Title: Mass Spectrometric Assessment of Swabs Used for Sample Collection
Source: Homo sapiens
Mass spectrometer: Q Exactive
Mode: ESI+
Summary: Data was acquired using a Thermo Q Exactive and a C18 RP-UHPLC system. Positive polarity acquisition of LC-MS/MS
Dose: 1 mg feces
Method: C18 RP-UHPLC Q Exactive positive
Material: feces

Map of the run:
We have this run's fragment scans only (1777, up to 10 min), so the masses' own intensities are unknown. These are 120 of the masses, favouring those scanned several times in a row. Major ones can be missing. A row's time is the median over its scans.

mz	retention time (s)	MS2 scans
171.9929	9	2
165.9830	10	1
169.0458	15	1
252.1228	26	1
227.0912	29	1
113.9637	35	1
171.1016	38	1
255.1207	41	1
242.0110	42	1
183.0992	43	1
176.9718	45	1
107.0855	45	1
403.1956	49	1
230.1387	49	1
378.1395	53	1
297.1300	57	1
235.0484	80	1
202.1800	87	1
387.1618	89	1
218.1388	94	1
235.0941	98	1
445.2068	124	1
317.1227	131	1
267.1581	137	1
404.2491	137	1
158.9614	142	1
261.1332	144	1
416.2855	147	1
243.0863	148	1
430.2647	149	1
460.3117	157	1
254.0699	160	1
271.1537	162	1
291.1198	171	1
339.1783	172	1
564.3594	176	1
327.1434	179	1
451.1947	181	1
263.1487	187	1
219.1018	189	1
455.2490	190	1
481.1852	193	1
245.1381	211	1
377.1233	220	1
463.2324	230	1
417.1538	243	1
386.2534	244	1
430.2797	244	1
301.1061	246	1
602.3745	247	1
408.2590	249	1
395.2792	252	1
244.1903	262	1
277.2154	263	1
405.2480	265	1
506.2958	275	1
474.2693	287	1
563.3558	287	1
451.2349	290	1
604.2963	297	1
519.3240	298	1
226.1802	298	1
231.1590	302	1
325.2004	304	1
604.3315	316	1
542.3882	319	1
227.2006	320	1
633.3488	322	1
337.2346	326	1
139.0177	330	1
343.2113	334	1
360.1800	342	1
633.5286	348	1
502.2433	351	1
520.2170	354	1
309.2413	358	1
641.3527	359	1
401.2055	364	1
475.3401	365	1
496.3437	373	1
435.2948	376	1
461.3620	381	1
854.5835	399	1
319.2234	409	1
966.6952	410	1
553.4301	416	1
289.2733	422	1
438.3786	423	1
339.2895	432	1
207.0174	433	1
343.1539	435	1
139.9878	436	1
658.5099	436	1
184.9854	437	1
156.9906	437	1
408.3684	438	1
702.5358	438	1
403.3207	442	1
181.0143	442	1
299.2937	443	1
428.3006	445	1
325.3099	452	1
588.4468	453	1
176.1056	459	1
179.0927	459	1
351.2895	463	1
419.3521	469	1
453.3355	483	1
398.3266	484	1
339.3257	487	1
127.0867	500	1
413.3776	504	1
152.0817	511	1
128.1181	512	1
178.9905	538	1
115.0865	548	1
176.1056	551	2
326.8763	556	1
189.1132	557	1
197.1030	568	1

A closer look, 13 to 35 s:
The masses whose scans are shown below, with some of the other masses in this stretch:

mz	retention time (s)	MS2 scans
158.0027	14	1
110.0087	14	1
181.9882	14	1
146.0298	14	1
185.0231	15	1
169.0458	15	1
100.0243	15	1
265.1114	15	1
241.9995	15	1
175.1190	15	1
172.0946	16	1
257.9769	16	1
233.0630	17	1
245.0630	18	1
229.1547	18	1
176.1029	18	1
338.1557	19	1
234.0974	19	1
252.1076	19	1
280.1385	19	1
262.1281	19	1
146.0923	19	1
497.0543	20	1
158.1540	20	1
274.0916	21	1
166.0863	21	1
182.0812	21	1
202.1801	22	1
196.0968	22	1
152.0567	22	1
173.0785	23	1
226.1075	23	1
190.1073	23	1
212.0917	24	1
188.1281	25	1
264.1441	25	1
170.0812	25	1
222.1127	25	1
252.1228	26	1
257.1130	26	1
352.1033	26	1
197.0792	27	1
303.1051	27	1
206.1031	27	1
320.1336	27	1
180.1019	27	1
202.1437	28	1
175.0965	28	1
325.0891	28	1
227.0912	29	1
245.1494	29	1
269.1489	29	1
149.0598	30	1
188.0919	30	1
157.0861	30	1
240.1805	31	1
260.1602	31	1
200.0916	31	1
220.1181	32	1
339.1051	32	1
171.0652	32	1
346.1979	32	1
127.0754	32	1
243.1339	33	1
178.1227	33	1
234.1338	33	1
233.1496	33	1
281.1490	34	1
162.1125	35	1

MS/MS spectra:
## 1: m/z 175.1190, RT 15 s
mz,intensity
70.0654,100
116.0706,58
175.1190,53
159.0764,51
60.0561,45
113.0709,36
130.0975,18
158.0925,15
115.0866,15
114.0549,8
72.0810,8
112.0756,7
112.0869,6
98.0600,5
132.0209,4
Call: C6H14N4O2, seen as [M+H]+; assigned to Arginine, NC(N)=NCCCC(N)C(=O)O. Likely class: Carboxylic acids and derivatives.
Possible structures for C6H14N4O2 [M+H]+ (probability):
  Arginine, NC(N)=NCCCC(N)C(=O)O (0.93)
  other (0.07)
Annotated peaks:
  m/z 70.0654 C4H8N+
  m/z 72.0810 C4H10N+
  m/z 98.0600 C5H8NO+ loss of CH7N3O
  m/z 112.0869 C5H10N3+ loss of CH5NO2
  m/z 113.0709 C5H9N2O+ loss of CH6N2O
  m/z 114.0549 C5H8NO2+ loss of CH7N3
  m/z 115.0866 C5H11N2O+ loss of CH4N2O
  m/z 116.0706 C5H10NO2+ from *CCCC(N)C(=O)O
  m/z 130.0975 C5H12N3O+ loss of CH3NO
  m/z 158.0925 C6H12N3O2+ loss of NH3
  m/z 175.1190 C6H15N4O2+ (precursor)

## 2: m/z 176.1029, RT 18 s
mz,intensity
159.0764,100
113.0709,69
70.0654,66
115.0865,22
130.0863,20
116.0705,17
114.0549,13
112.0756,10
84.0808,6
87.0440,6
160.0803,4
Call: Neutral formula C6H13N3O3 ([M+H]+); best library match Citrulline, SMILES NC(=O)NCCCC(N)C(=O)O. Belongs to Organic acids and derivatives / Carboxylic acids and derivatives.
Annotated peaks:
  m/z 70.0654 C4H8N+
  m/z 113.0709 C5H9N2O+ loss of CH5NO2
  m/z 114.0549 C5H8NO2+ loss of CH6N2O
  m/z 115.0865 C5H11N2O+ loss of CH3NO2
  m/z 116.0705 C5H10NO2+ from *CCCC(N)C(=O)O
  m/z 159.0764 C6H11N2O3+ loss of NH3

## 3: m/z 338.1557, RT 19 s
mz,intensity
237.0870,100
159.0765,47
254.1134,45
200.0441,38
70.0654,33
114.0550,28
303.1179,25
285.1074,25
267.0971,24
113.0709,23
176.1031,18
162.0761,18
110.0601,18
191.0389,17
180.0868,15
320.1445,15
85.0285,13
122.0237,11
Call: C12H24N3O8+; most likely C12H23N3O8 as [M+H]+. No structure assigned.
Possible structures for C12H23N3O8 [M+H]+ (probability):
  NC(=O)NCCCC(NCC(=O)C(O)C(O)C(O)CO)C(=O)O (in silico) (0.12)
  NC(=O)NCCCC(NCC1(O)OC(CO)C(O)C1O)C(=O)O (in silico) (0.03)
  other (0.85)
Annotated peaks:
  m/z 70.0654 C4H8N+
  m/z 85.0285 C4H5O2+
  m/z 110.0601 C6H8NO+
  m/z 113.0709 C5H9N2O+
  m/z 114.0550 C5H8NO2+
  m/z 122.0237 C6H4NO2+
  m/z 159.0765 C6H11N2O3+
  m/z 162.0761 C6H12NO4+
  m/z 176.1031 C6H14N3O3+
  m/z 180.0868 C6H14NO5+
  m/z 237.0870 C11H13N2O4+
  m/z 254.1134 C11H16N3O4+
  m/z 267.0971 C12H15N2O5+
  m/z 285.1074 C12H17N2O6+ loss of 2 H2O + NH3
  m/z 303.1179 C12H19N2O7+ loss of H2O + NH3
  m/z 320.1445 C12H22N3O7+ loss of H2O

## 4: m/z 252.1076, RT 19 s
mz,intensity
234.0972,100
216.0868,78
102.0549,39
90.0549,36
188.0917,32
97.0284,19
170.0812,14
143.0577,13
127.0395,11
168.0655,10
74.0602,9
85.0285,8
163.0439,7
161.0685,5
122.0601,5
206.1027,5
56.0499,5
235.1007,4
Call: C9H18NO7+; most likely C9H17NO7 as [M+H]+. No structure assigned. Likely class: Carboxylic acids and derivatives.
Possible structures for C9H17NO7 [M+H]+ (probability):
  N-(1-Deoxy-1-fructosyl)alanine, CC(NCC1(O)OC(CO)C(O)C1O)C(=O)O (0.17)
  N-(1-deoxy-fructopyranos-1-yl)-alanine betaine, CC(NCC1(O)OCC(O)C(O)C1O)C(=O)O (0.11)
  CC(NCC(=O)C(O)C(O)C(O)CO)C(=O)O (0.06)
  CC(NC(C=O)C(O)C(O)C(O)CO)C(=O)O (0.04)
  CC(NC1(CO)OCC(O)C(O)C1O)C(=O)O (0.04)
  other (0.58)
Annotated peaks:
  m/z 56.0499 C3H6N+
  m/z 74.0602 C3H8NO+
  m/z 85.0285 C4H5O2+
  m/z 90.0549 C3H8NO2+
  m/z 97.0284 C5H5O2+
  m/z 102.0549 C4H8NO2+
  m/z 122.0601 C7H8NO+
  m/z 127.0395 C6H7O3+
  m/z 168.0655 C8H10NO3+
  m/z 170.0812 C8H12NO3+
  m/z 188.0917 C8H14NO4+ loss of CH2O2 + H2O
  m/z 206.1027 C8H16NO5+ loss of CH2O2
  m/z 216.0868 C9H14NO5+ loss of 2 H2O
  m/z 234.0972 C9H16NO6+ loss of H2O

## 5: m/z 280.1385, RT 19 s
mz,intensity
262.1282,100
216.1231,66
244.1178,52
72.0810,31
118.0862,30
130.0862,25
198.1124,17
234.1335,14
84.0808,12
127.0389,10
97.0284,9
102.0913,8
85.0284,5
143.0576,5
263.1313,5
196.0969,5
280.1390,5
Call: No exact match. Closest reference: a known compound, CC(C)(C)C(N)C(=O)OCC(=O)C(O)C(O)C(O)CO ([M+H]+ 294.1547), shifted by -14.0157 (-CH2). So [M+H]+ of C11H21NO7. Reads as one CH2 fewer (demethylated form or lower homolog). Treat the relationship as a lead only.
Annotated peaks:
  m/z 72.0810 C4H10N+
  m/z 84.0808 C5H10N+
  m/z 85.0284 C4H5O2+
  m/z 97.0284 C5H5O2+
  m/z 102.0913 C5H12NO+
  m/z 118.0862 C5H12NO2+
  m/z 130.0862 C6H12NO2+
  m/z 196.0969 C10H14NO3+
  m/z 198.1124 C10H16NO3+
  m/z 216.1231 C10H18NO4+ loss of CH2O2 + H2O
  m/z 234.1335 C10H20NO5+ loss of CH2O2
  m/z 244.1178 C11H18NO5+ loss of 2 H2O
  m/z 262.1282 C11H20NO6+ loss of H2O
  m/z 280.1390 C11H22NO7+ (precursor)

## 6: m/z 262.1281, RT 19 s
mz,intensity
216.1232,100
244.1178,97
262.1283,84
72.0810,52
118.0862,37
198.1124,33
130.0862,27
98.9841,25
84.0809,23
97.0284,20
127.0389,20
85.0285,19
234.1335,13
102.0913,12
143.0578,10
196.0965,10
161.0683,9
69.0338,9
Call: Appears at about the same time as scan 5, and together they fit one molecule, C11H21NO7, as [M+H]+ there and [M+H-H2O]+ here. So this ion is probably C11H20NO6+.
Annotated peaks:
  m/z 69.0338 C4H5O+
  m/z 72.0810 C4H10N+
  m/z 84.0809 C5H10N+
  m/z 85.0285 C4H5O2+
  m/z 97.0284 C5H5O2+
  m/z 102.0913 C5H12NO+
  m/z 118.0862 C5H12NO2+
  m/z 127.0389 C6H7O3+
  m/z 130.0862 C6H12NO2+
  m/z 196.0965 C10H14NO3+
  m/z 198.1124 C10H16NO3+ loss of CH2O2 + H2O
  m/z 216.1232 C10H18NO4+ loss of CH2O2
  m/z 234.1335 C10H20NO5+ loss of CO
  m/z 244.1178 C11H18NO5+ loss of H2O
  m/z 262.1283 C11H20NO6+ (precursor)

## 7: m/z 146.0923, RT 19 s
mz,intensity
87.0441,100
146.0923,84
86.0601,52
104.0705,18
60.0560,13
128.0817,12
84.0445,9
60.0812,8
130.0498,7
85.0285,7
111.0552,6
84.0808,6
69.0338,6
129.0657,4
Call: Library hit: 4-guanidinobutanoic acid; C5H11N3O2; [M+H]+; NC(N)=NCCCC(=O)O. Compound class: Carboxylic acids and derivatives.
Annotated peaks:
  m/z 60.0812 C3H10N+ loss of C2H2N2O2
  m/z 69.0338 C4H5O+ loss of CH7N3O
  m/z 86.0601 C4H8NO+ loss of CH4N2O
  m/z 87.0441 C4H7O2+ from *CCCC(=O)O
  m/z 104.0705 C4H10NO2+ loss of CH2N2
  m/z 111.0552 C5H7N2O+ loss of H2O + NH3
  m/z 128.0817 C5H10N3O+ loss of H2O
  m/z 129.0657 C5H9N2O2+ loss of NH3
  m/z 146.0923 C5H12N3O2+ (precursor)

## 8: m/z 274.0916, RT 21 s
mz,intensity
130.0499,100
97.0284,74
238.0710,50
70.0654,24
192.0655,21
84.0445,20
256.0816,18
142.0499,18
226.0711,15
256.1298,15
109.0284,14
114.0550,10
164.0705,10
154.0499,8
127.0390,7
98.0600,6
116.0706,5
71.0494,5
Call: Ion formula C11H16NO7+; adduct and structure open. Likely class: Carboxylic acids and derivatives.
Possible structures for C11H17NO8 [M+H-H2O]+ (probability):
  N-Fructosyl pyroglutamate, O=C(O)C1CCC(=O)N1CC1(O)OC(CO)C(O)C1O (0.12)
  O=C(O)C1CCC(=O)N1CC1(O)OCC(O)C(O)C1O (0.07)
  O=C(CN1C(=O)CCC1C(=O)O)C(O)C(O)C(O)CO (0.04)
  other (0.77)
Annotated peaks:
  m/z 70.0654 C4H8N+
  m/z 71.0494 C4H7O+
  m/z 84.0445 C4H6NO+
  m/z 97.0284 C5H5O2+
  m/z 98.0600 C5H8NO+
  m/z 109.0284 C6H5O2+
  m/z 114.0550 C5H8NO2+
  m/z 116.0706 C5H10NO2+
  m/z 127.0390 C6H7O3+
  m/z 130.0499 C5H8NO3+
  m/z 142.0499 C6H8NO3+
  m/z 154.0499 C7H8NO3+
  m/z 164.0705 C9H10NO2+
  m/z 192.0655 C10H10NO3+
  m/z 226.0711 C10H12NO5+ loss of CH4O2
  m/z 238.0710 C11H12NO5+ loss of 2 H2O
  m/z 256.0816 C11H14NO6+ loss of H2O

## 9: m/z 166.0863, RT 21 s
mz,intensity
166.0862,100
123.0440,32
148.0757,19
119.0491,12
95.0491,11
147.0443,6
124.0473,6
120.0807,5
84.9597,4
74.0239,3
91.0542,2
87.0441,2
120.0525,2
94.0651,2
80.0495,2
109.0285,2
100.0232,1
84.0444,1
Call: Ion formula C9H12NO2+; adduct and structure open.
Annotated peaks:
  m/z 74.0239 C2H4NO2+ loss of C7H8
  m/z 80.0495 C5H6N+ loss of C4H6O2
  m/z 84.0444 C4H6NO+ loss of C5H6O
  m/z 87.0441 C4H7O2+ loss of C5H5N
  m/z 91.0542 C7H7+ loss of C2H5NO2
  m/z 94.0651 C6H8N+ loss of C3H4O2
  m/z 95.0491 C6H7O+ loss of C3H5NO
  m/z 109.0285 C6H5O2+ loss of C3H7N
  m/z 119.0491 C8H7O+ loss of CH5NO
  m/z 120.0807 C8H10N+ loss of CH2O2
  m/z 123.0440 C7H7O2+ loss of C2H5N
  m/z 148.0757 C9H10NO+ loss of H2O
  m/z 166.0862 C9H12NO2+ (precursor)

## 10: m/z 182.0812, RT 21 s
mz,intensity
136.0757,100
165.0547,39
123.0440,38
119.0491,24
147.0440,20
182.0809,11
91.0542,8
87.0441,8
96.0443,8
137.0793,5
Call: [M+H]+, C9H11NO3, O=C(O)C(N)Cc1ccc(O)cc1, Tyrosine [level 2]. Belongs to Carboxylic acids and derivatives.
Annotated peaks:
  m/z 91.0542 C7H7+ loss of C2H5NO3
  m/z 119.0491 C8H7O+ loss of CH5NO2
  m/z 123.0440 C7H7O2+ loss of C2H5NO
  m/z 136.0757 C8H10NO+ loss of CH2O2
  m/z 147.0440 C9H7O2+ loss of H2O + NH3
  m/z 165.0547 C9H9O3+ loss of NH3
  m/z 182.0809 C9H12NO3+ (precursor)

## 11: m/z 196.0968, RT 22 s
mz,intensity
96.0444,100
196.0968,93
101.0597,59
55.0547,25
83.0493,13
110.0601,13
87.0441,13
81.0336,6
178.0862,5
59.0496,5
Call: Ion formula C10H14NO3+; adduct and structure open.
Possible structures for C10H13NO3 [M+H]+ (probability):
  5-(4-oxo-1-pyridinyl)pentanoic acid, O=C(O)CCCCn1ccc(=O)cc1 (0.14)
  O=C([O-])CCCC[n+]1cccc(O)c1 (in silico) (0.03)
  other (0.83)
Annotated peaks:
  m/z 55.0547 C4H7+
  m/z 59.0496 C3H7O+
  m/z 81.0336 C5H5O+
  m/z 83.0493 C5H7O+
  m/z 87.0441 C4H7O2+
  m/z 96.0444 C5H6NO+
  m/z 101.0597 C5H9O2+ loss of C5H5NO
  m/z 110.0601 C6H8NO+ loss of C4H6O2
  m/z 178.0862 C10H12NO2+ loss of H2O
  m/z 196.0968 C10H14NO3+ (precursor)

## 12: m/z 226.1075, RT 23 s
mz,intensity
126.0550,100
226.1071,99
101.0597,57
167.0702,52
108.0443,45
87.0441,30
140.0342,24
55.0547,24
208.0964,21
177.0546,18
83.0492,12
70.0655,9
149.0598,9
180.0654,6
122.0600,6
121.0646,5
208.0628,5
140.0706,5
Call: Ion formula C11H16NO4+; adduct and structure open.
Annotated peaks:
  m/z 55.0547 C4H7+
  m/z 70.0655 C4H8N+
  m/z 83.0492 C5H7O+
  m/z 87.0441 C4H7O2+
  m/z 101.0597 C5H9O2+
  m/z 108.0443 C6H6NO+
  m/z 121.0646 C8H9O+
  m/z 122.0600 C7H8NO+
  m/z 126.0550 C6H8NO2+
  m/z 140.0342 C6H6NO3+ loss of C5H10O
  m/z 140.0706 C7H10NO2+ loss of C4H6O2
  m/z 149.0598 C9H9O2+ loss of C2H7NO2
  m/z 167.0702 C9H11O3+ loss of C2H5NO
  m/z 177.0546 C10H9O3+
  m/z 180.0654 C9H10NO3+ loss of C2H6O
  m/z 208.0964 C11H14NO3+ loss of H2O
  m/z 226.1071 C11H16NO4+ (precursor)

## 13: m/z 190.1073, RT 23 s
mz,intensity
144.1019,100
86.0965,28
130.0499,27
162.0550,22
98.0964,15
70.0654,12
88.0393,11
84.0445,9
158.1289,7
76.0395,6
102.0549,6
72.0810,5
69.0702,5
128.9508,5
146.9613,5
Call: Ion formula C8H16NO4+; adduct and structure open. Likely class: Carboxylic acids and derivatives.
Annotated peaks:
  m/z 69.0702 C5H9+
  m/z 70.0654 C4H8N+
  m/z 72.0810 C4H10N+
  m/z 76.0395 C2H6NO2+
  m/z 84.0445 C4H6NO+
  m/z 86.0965 C5H12N+
  m/z 88.0393 C3H6NO2+
  m/z 98.0964 C6H12N+ loss of C2H4O4
  m/z 102.0549 C4H8NO2+ loss of C4H8O2
  m/z 130.0499 C5H8NO3+ loss of C3H8O
  m/z 144.1019 C7H14NO2+ loss of CH2O2

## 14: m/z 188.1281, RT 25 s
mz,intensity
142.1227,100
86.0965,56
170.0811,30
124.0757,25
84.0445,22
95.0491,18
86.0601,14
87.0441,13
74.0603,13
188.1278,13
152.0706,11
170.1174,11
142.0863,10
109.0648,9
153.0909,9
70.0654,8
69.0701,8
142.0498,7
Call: Ion formula C9H18NO3+; adduct and structure open. Likely class: Carboxylic acids and derivatives.
Annotated peaks:
  m/z 69.0701 C5H9+
  m/z 70.0654 C4H8N+
  m/z 74.0603 C3H8NO+
  m/z 84.0445 C4H6NO+
  m/z 86.0601 C4H8NO+
  m/z 86.0965 C5H12N+
  m/z 87.0441 C4H7O2+
  m/z 95.0491 C6H7O+
  m/z 109.0648 C7H9O+
  m/z 124.0757 C7H10NO+
  m/z 142.0863 C7H12NO2+ loss of C2H6O
  m/z 142.1227 C8H16NO+ loss of CH2O2
  m/z 153.0909 C9H13O2+ loss of H2O + NH3
  m/z 170.1174 C9H16NO2+ loss of H2O
  m/z 188.1278 C9H18NO3+ (precursor)

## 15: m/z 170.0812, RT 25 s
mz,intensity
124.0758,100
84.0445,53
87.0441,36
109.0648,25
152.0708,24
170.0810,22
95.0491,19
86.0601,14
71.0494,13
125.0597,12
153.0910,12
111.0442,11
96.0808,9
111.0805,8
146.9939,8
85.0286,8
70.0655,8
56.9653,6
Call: Ion formula C8H12NO3+; adduct and structure open.
Annotated peaks:
  m/z 70.0655 C4H8N+
  m/z 71.0494 C4H7O+ loss of C4H5NO2
  m/z 84.0445 C4H6NO+ loss of C4H6O2
  m/z 85.0286 C4H5O2+ loss of C4H7NO
  m/z 86.0601 C4H8NO+ loss of C4H4O2
  m/z 87.0441 C4H7O2+ loss of C4H5NO
  m/z 95.0491 C6H7O+ loss of C2H5NO2
  m/z 96.0808 C6H10N+ loss of C2H2O3
  m/z 109.0648 C7H9O+ loss of CH3NO2
  m/z 111.0442 C6H7O2+ loss of C2H5NO
  m/z 111.0805 C7H11O+ loss of CHNO2
  m/z 124.0758 C7H10NO+ loss of CH2O2
  m/z 125.0597 C7H9O2+ loss of CH3NO
  m/z 152.0708 C8H10NO2+ loss of H2O
  m/z 170.0810 C8H12NO3+ (precursor)

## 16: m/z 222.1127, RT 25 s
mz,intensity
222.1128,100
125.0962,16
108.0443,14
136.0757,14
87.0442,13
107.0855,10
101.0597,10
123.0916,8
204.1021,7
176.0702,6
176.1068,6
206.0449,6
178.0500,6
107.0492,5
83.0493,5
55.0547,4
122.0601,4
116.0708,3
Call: Ion formula C12H16NO3+; adduct and structure open.
Annotated peaks:
  m/z 55.0547 C4H7+
  m/z 83.0493 C5H7O+
  m/z 87.0442 C4H7O2+
  m/z 101.0597 C5H9O2+
  m/z 107.0492 C7H7O+
  m/z 107.0855 C8H11+
  m/z 108.0443 C6H6NO+
  m/z 116.0708 C5H10NO2+
  m/z 122.0601 C7H8NO+
  m/z 125.0962 C8H13O+ loss of C4H3NO2
  m/z 136.0757 C8H10NO+ loss of C4H6O2
  m/z 176.0702 C10H10NO2+ loss of C2H6O
  m/z 176.1068 C11H14NO+ loss of CH2O2
  m/z 178.0500 C9H8NO3+ loss of C3H8
  m/z 204.1021 C12H14NO2+ loss of H2O
  m/z 222.1128 C12H16NO3+ (precursor)

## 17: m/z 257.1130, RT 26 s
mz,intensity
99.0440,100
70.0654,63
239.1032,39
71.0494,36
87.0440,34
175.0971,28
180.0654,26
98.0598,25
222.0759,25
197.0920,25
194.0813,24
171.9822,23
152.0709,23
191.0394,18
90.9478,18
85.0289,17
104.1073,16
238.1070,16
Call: C11H17N2O5+; most likely C11H16N2O5 as [M+H]+. No structure assigned.
Annotated peaks:
  m/z 70.0654 C4H8N+
  m/z 71.0494 C4H7O+
  m/z 85.0289 C4H5O2+
  m/z 87.0440 C4H7O2+
  m/z 98.0598 C5H8NO+
  m/z 99.0440 C5H7O2+
  m/z 104.1073 C5H14NO+
  m/z 152.0709 C8H10NO2+
  m/z 175.0971 C8H15O4+ loss of C3H2N2O
  m/z 180.0654 C9H10NO3+ loss of C2H7NO2
  m/z 194.0813 C10H12NO3+ loss of CH5NO2
  m/z 197.0920 C9H13N2O3+ loss of C2H4O2
  m/z 222.0759 C11H12NO4+ loss of H2O + NH3
  m/z 239.1032 C11H15N2O4+ loss of H2O

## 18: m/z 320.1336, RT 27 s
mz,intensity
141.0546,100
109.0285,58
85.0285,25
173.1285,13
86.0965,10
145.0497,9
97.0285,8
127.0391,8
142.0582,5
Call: C13H22NO8+; most likely C13H18O8 as [M+NH4]+. No structure assigned. Likely class: Organooxygen compounds.
Possible structures for C13H18O8 [M+NH4]+ (probability):
  Methoxybenzenediol + O-Hex, COc1cc(O)ccc1OC1OC(CO)C(O)C(O)C1O (0.26)
  COc1cc(O)cc(OC2OC(CO)C(O)C(O)C2O)c1 (0.13)
  Tachioside, COc1cc(OC2OC(CO)C(O)C(O)C2O)ccc1O (0.12)
  COc1ccc(O)c(OC2OC(CO)C(O)C(O)C2O)c1 (0.07)
  COc1c(O)cccc1OC1OC(CO)C(O)C(O)C1O (0.06)
  other (0.36)
Annotated peaks:
  m/z 85.0285 C4H5O2+
  m/z 97.0285 C5H5O2+
  m/z 109.0285 C6H5O2+
  m/z 127.0391 C6H7O3+
  m/z 141.0546 C7H9O3+
  m/z 145.0497 C6H9O4+

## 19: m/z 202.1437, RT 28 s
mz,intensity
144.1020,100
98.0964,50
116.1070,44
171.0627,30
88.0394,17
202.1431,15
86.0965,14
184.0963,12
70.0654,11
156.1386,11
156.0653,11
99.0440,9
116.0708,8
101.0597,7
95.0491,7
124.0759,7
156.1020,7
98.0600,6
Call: C10H20NO3+; most likely C10H19NO3 as [M+H]+. No structure assigned. Likely class: Carboxylic acids and derivatives.
Possible structures for C10H19NO3 [M+H]+ (probability):
  CCC(C)C(NCCC(C)=O)C(=O)O (in silico) (0.05)
  CC(=O)CC(C)NC(C(=O)O)C(C)C (0.05)
  CC(=O)CCNC(CC(C)C)C(=O)O (in silico) (0.04)
  other (0.86)
Annotated peaks:
  m/z 70.0654 C4H8N+
  m/z 86.0965 C5H12N+
  m/z 88.0394 C3H6NO2+
  m/z 95.0491 C6H7O+
  m/z 98.0600 C5H8NO+
  m/z 98.0964 C6H12N+
  m/z 99.0440 C5H7O2+
  m/z 101.0597 C5H9O2+
  m/z 116.0708 C5H10NO2+ loss of C5H10O
  m/z 116.1070 C6H14NO+ loss of C4H6O2
  m/z 124.0759 C7H10NO+
  m/z 144.1020 C7H14NO2+ loss of C3H6O
  m/z 156.1020 C8H14NO2+ loss of C2H6O
  m/z 156.1386 C9H18NO+ loss of CH2O2
  m/z 202.1431 C10H20NO3+ (precursor)

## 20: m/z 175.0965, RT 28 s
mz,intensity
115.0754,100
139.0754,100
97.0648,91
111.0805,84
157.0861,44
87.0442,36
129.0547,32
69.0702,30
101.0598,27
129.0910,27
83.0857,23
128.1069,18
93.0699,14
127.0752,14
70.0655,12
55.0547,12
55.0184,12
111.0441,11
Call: Formula only (level 4): ion C8H15O4+; adduct uncertain.
Annotated peaks:
  m/z 55.0184 C3H3O+
  m/z 55.0547 C4H7+
  m/z 69.0702 C5H9+
  m/z 83.0857 C6H11+ loss of C2H4O4
  m/z 87.0442 C4H7O2+ loss of C4H8O2
  m/z 93.0699 C7H9+
  m/z 97.0648 C6H9O+ loss of C2H6O3
  m/z 101.0598 C5H9O2+ loss of C3H6O2
  m/z 111.0441 C6H7O2+
  m/z 111.0805 C7H11O+ loss of CH2O2 + H2O
  m/z 115.0754 C6H11O2+ loss of C2H4O2
  m/z 127.0752 C7H11O2+ loss of CH4O2
  m/z 129.0547 C6H9O3+ loss of C2H6O
  m/z 129.0910 C7H13O2+ loss of CH2O2
  m/z 139.0754 C8H11O2+ loss of 2 H2O
  m/z 157.0861 C8H13O3+ loss of H2O

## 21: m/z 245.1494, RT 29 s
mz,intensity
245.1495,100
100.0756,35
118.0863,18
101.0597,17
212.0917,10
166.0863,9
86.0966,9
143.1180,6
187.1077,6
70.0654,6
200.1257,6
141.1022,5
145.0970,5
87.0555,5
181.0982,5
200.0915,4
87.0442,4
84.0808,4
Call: Ion formula C11H21N2O4+; adduct and structure open. Likely class: Carboxylic acids and derivatives.
Annotated peaks:
  m/z 70.0654 C4H8N+
  m/z 84.0808 C5H10N+
  m/z 86.0966 C5H12N+
  m/z 87.0442 C4H7O2+
  m/z 87.0555 C3H7N2O+
  m/z 100.0756 C5H10NO+
  m/z 101.0597 C5H9O2+
  m/z 118.0863 C5H12NO2+
  m/z 141.1022 C7H13N2O+
  m/z 143.1180 C7H15N2O+
  m/z 145.0970 C6H13N2O2+
  m/z 166.0863 C9H12NO2+
  m/z 181.0982 C9H13N2O2+
  m/z 187.1077 C8H15N2O3+ loss of C3H6O
  m/z 200.0915 C9H14NO4+ loss of C2H7N
  m/z 245.1495 C11H21N2O4+ (precursor)

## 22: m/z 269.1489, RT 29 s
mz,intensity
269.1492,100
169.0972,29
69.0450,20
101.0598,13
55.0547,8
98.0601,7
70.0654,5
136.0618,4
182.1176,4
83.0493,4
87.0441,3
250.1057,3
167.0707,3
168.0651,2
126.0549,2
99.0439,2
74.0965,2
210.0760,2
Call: Best ion formula, uncertain: C13H21N2O4+. This ion alone may not settle the call.
Annotated peaks:
  m/z 55.0547 C4H7+
  m/z 69.0450 C3H5N2+
  m/z 70.0654 C4H8N+
  m/z 74.0965 C4H12N+
  m/z 83.0493 C5H7O+
  m/z 87.0441 C4H7O2+
  m/z 98.0601 C5H8NO+
  m/z 99.0439 C5H7O2+
  m/z 101.0598 C5H9O2+
  m/z 126.0549 C6H8NO2+
  m/z 167.0707 C9H11O3+
  m/z 168.0651 C8H10NO3+
  m/z 169.0972 C8H13N2O2+
  m/z 182.1176 C10H16NO2+ loss of C3H5NO2
  m/z 210.0760 C10H12NO4+ loss of C3H9N
  m/z 269.1492 C13H21N2O4+ (precursor)

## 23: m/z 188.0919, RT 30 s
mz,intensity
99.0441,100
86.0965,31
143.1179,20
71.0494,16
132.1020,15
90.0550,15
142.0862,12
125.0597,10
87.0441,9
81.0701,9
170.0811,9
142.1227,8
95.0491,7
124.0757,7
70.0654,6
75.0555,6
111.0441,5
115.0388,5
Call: C8H14NO4+; most likely C8H13NO4 as [M+H]+. No structure assigned.
Possible structures for C8H13NO4 [M+H]+ (probability):
  2-(4-oxopentanoylamino)propanoic acid, CC(=O)CCC(=O)NC(C)C(=O)O (0.49)
  other (0.51)
Annotated peaks:
  m/z 70.0654 C4H8N+
  m/z 71.0494 C4H7O+
  m/z 81.0701 C6H9+
  m/z 86.0965 C5H12N+
  m/z 87.0441 C4H7O2+
  m/z 90.0550 C3H8NO2+ loss of C5H6O2
  m/z 95.0491 C6H7O+ loss of C2H7NO3
  m/z 99.0441 C5H7O2+ loss of C3H7NO2
  m/z 111.0441 C6H7O2+ loss of C2H7NO2
  m/z 115.0388 C5H7O3+ loss of C3H7NO
  m/z 124.0757 C7H10NO+ loss of CH2O2 + H2O
  m/z 125.0597 C7H9O2+ loss of CH5NO2
  m/z 132.1020 C6H14NO2+ loss of C2O2
  m/z 142.0862 C7H12NO2+ loss of CH2O2
  m/z 170.0811 C8H12NO3+ loss of H2O

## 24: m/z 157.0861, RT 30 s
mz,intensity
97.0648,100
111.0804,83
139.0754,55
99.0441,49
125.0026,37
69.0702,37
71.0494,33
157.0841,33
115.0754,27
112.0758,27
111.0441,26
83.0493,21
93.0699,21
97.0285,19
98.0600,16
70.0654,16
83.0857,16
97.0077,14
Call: The ion is best explained as C8H13O3+.
Annotated peaks:
  m/z 69.0702 C5H9+ loss of C3H4O3
  m/z 71.0494 C4H7O+ loss of C4H6O2
  m/z 83.0493 C5H7O+ loss of C3H6O2
  m/z 83.0857 C6H11+ loss of C2H2O3
  m/z 93.0699 C7H9+ loss of CH2O2 + H2O
  m/z 97.0285 C5H5O2+ loss of C3H8O
  m/z 97.0648 C6H9O+ loss of C2H4O2
  m/z 99.0441 C5H7O2+ loss of C3H6O
  m/z 111.0441 C6H7O2+ loss of C2H6O
  m/z 111.0804 C7H11O+ loss of CH2O2
  m/z 115.0754 C6H11O2+ loss of C2H2O
  m/z 139.0754 C8H11O2+ loss of H2O
  m/z 157.0841 C8H13O3+ (precursor)

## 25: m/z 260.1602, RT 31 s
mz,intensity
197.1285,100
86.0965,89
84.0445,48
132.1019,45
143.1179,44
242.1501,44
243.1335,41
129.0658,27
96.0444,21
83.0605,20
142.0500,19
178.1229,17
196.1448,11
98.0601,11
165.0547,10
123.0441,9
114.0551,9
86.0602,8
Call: C11H22N3O4+; most likely C11H21N3O4 as [M+H]+. No structure assigned. Likely class: Carboxylic acids and derivatives.
Annotated peaks:
  m/z 83.0605 C4H7N2+
  m/z 84.0445 C4H6NO+
  m/z 86.0602 C4H8NO+
  m/z 86.0965 C5H12N+
  m/z 96.0444 C5H6NO+
  m/z 98.0601 C5H8NO+
  m/z 114.0551 C5H8NO2+
  m/z 123.0441 C7H7O2+
  m/z 129.0658 C5H9N2O2+
  m/z 132.1019 C6H14NO2+
  m/z 142.0500 C6H8NO3+
  m/z 143.1179 C7H15N2O+
  m/z 196.1448 C10H18N3O+ loss of CH2O2 + H2O
  m/z 197.1285 C10H17N2O2+ loss of CH5NO2
  m/z 242.1501 C11H20N3O3+ loss of H2O
  m/z 243.1335 C11H19N2O4+ loss of NH3

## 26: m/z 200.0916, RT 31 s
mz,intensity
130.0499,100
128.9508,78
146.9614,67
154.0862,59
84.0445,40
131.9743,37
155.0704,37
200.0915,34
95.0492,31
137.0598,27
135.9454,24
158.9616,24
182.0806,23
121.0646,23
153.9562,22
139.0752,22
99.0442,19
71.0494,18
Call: Ion formula C9H14NO4+; adduct and structure open.
Possible structures for C9H13NO4 [M+H]+ (probability):
  5-oxo-1-(3-oxobutyl)pyrrolidine-2-carboxylic acid, CC(=O)CCN1C(=O)CCC1C(=O)O (0.19)
  1-butanoyl-5-oxopyrrolidine-2-carboxylic acid, CCCC(=O)N1C(=O)CCC1C(=O)O (0.04)
  O=C1CCC(C(=O)OCC=CCO)N1 (in silico) (0.03)
  other (0.74)
Annotated peaks:
  m/z 71.0494 C4H7O+
  m/z 84.0445 C4H6NO+
  m/z 95.0492 C6H7O+
  m/z 99.0442 C5H7O2+
  m/z 121.0646 C8H9O+ loss of CH5NO3
  m/z 130.0499 C5H8NO3+ loss of C4H6O
  m/z 137.0598 C8H9O2+ loss of CH5NO2
  m/z 139.0752 C8H11O2+ loss of CH3NO2
  m/z 154.0862 C8H12NO2+ loss of CH2O2
  m/z 155.0704 C8H11O3+ loss of CH3NO
  m/z 182.0806 C9H12NO3+ loss of H2O
  m/z 200.0915 C9H14NO4+ (precursor)

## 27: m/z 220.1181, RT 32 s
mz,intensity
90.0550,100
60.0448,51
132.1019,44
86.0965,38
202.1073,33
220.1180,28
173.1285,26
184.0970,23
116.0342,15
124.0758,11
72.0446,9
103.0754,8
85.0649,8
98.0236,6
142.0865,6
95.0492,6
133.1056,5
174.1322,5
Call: Level 3: C9H17NO5 | [M+H]+ | pantothenic acid or isomer | CC(C)(CO)C(O)C(=O)NCCC(=O)O. Compound class: Organooxygen compounds.
Annotated peaks:
  m/z 72.0446 C3H6NO+
  m/z 85.0649 C5H9O+
  m/z 86.0965 C5H12N+
  m/z 90.0550 C3H8NO2+
  m/z 95.0492 C6H7O+
  m/z 98.0236 C4H4NO2+
  m/z 103.0754 C5H11O2+
  m/z 116.0342 C4H6NO3+
  m/z 124.0758 C7H10NO+
  m/z 142.0865 C7H12NO2+ loss of C2H6O3
  m/z 184.0970 C9H14NO3+ loss of 2 H2O
  m/z 202.1073 C9H16NO4+ loss of H2O
  m/z 220.1180 C9H18NO5+ (precursor)

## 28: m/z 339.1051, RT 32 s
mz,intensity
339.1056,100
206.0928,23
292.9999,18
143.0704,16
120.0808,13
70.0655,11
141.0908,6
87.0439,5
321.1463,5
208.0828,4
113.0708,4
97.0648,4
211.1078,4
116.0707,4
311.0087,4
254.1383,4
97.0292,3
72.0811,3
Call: By mass alone: 120.0808 C8H10N+, 116.0707 C5H10NO2+, 113.0708 C5H9N2O+, 97.0292 C5H5O2+, 87.0439 C4H7O2+, 72.0811 C4H10N+, 70.0655 C4H8N+. Commonly read as 120.0808 (phenylalanine immonium), 70.0655 (proline immonium), though other structures fit.

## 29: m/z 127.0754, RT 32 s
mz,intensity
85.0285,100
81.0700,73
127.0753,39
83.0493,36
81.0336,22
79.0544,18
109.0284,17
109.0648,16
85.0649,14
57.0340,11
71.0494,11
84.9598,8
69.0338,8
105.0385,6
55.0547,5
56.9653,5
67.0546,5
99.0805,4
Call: Ion formula C7H11O2+; adduct and structure open.
Annotated peaks:
  m/z 55.0547 C4H7+ loss of C3H4O2
  m/z 57.0340 C3H5O+ loss of C4H6O
  m/z 67.0546 C5H7+ loss of C2H4O2
  m/z 69.0338 C4H5O+ loss of C3H6O
  m/z 71.0494 C4H7O+ loss of C3H4O
  m/z 79.0544 C6H7+ loss of CH4O2
  m/z 81.0336 C5H5O+ loss of C2H6O
  m/z 81.0700 C6H9+ loss of CH2O2
  m/z 83.0493 C5H7O+ loss of C2H4O
  m/z 85.0285 C4H5O2+ loss of C3H6
  m/z 85.0649 C5H9O+ loss of C2H2O
  m/z 99.0805 C6H11O+ loss of CO
  m/z 109.0648 C7H9O+ loss of H2O
  m/z 127.0753 C7H11O2+ (precursor)

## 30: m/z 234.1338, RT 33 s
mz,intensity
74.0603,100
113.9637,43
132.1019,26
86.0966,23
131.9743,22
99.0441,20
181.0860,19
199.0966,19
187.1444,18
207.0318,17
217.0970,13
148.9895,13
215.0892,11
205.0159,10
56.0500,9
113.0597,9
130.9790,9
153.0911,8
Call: Best ion formula, uncertain: C10H20NO5+.
Annotated peaks:
  m/z 56.0500 C3H6N+
  m/z 74.0603 C3H8NO+
  m/z 86.0966 C5H12N+
  m/z 99.0441 C5H7O2+
  m/z 113.0597 C6H9O2+
  m/z 132.1019 C6H14NO2+
  m/z 153.0911 C9H13O2+
  m/z 181.0860 C10H13O3+ loss of 2 H2O + NH3
  m/z 199.0966 C10H15O4+ loss of H2O + NH3

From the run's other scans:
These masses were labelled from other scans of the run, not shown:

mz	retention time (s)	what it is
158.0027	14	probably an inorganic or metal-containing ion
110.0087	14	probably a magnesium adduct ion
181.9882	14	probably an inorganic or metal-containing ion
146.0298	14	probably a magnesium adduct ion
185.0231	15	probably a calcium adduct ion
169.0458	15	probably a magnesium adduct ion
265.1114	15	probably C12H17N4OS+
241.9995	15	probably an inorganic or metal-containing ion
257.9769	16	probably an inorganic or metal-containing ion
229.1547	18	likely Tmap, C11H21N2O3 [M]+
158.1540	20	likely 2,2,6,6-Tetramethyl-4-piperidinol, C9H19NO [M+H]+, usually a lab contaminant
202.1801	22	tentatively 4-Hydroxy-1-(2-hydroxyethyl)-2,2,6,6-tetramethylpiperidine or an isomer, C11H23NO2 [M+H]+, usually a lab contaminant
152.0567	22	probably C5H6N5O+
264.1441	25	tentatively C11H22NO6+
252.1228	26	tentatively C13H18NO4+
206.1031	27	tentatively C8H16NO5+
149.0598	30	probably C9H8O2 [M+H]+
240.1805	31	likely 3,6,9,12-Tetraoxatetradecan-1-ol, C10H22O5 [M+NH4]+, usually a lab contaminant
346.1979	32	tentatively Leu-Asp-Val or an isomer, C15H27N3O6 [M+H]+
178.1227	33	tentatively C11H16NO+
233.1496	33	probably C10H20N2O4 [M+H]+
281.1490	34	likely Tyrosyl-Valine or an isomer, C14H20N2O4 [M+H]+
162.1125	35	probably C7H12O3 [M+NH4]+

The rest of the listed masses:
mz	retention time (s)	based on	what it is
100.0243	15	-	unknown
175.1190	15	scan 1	Arginine, C6H14N4O2 [M+H]+
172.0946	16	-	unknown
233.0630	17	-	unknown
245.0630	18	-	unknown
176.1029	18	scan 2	putatively Citrulline, C6H13N3O3 [M+H]+
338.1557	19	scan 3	probably C12H23N3O8 [M+H]+
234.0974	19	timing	probably [M+H-H2O]+ of the molecule that gives 252.1076 (C9H17NO7)
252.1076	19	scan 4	probably C9H17NO7 [M+H]+
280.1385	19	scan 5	probably C11H21NO7 [M+H]+
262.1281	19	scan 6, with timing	probably [M+H-H2O]+ of the molecule that gives 280.1385 (C11H21NO7)
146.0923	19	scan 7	putatively 4-guanidinobutanoic acid, C5H11N3O2 [M+H]+
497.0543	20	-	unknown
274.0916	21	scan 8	C11H16NO7+
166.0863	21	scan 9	C9H12NO2+
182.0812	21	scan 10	putatively Tyrosine, C9H11NO3 [M+H]+
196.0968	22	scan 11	C10H14NO3+
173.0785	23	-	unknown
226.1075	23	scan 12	C11H16NO4+
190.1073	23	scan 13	C8H16NO4+
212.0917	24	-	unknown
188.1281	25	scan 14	C9H18NO3+
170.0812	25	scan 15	C8H12NO3+
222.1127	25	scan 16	C12H16NO3+
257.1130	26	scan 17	probably C11H16N2O5 [M+H]+
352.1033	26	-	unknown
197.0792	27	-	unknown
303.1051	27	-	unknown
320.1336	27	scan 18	probably C13H18O8 [M+NH4]+
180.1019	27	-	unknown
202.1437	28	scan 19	probably C10H19NO3 [M+H]+
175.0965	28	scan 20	C8H15O4+
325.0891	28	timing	probably [M+Na]+ of the molecule that gives 320.1336 (C13H18O8)
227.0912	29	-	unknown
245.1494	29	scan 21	C11H21N2O4+
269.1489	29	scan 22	tentatively C13H21N2O4+
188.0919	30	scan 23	probably C8H13NO4 [M+H]+
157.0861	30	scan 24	C8H13O3+
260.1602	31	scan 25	probably C11H21N3O4 [M+H]+
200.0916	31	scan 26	C9H14NO4+
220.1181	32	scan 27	tentatively pantothenic acid or an isomer, C9H17NO5 [M+H]+
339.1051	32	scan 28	unknown
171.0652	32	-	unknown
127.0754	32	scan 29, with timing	probably [M+H-H2O]+ of the molecule that gives 162.1125 (C7H12O3)
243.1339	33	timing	probably [M+H-NH3]+ of the molecule that gives 260.1602 (C11H21N3O4)
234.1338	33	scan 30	tentatively C10H20NO5+

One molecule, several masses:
- At 19 s, 2 masses probably come from one molecule, C9H17NO7: 252.1076 [M+H]+ and 234.0974 [M+H-H2O]+.
- At 19 s, 2 masses probably come from one molecule, C11H21NO7: 280.1385 [M+H]+ and 262.1281 [M+H-H2O]+.
- At 27 s, 2 masses probably come from one molecule, C13H18O8: 320.1336 [M+NH4]+ and 325.0891 [M+Na]+.
- At 31 s, 2 masses probably come from one molecule, C11H21N3O4: 260.1602 [M+H]+ and 243.1339 [M+H-NH3]+.
- At 35 s, 2 masses probably come from one molecule, C7H12O3: 162.1125 [M+NH4]+ and 127.0754 [M+H-H2O]+.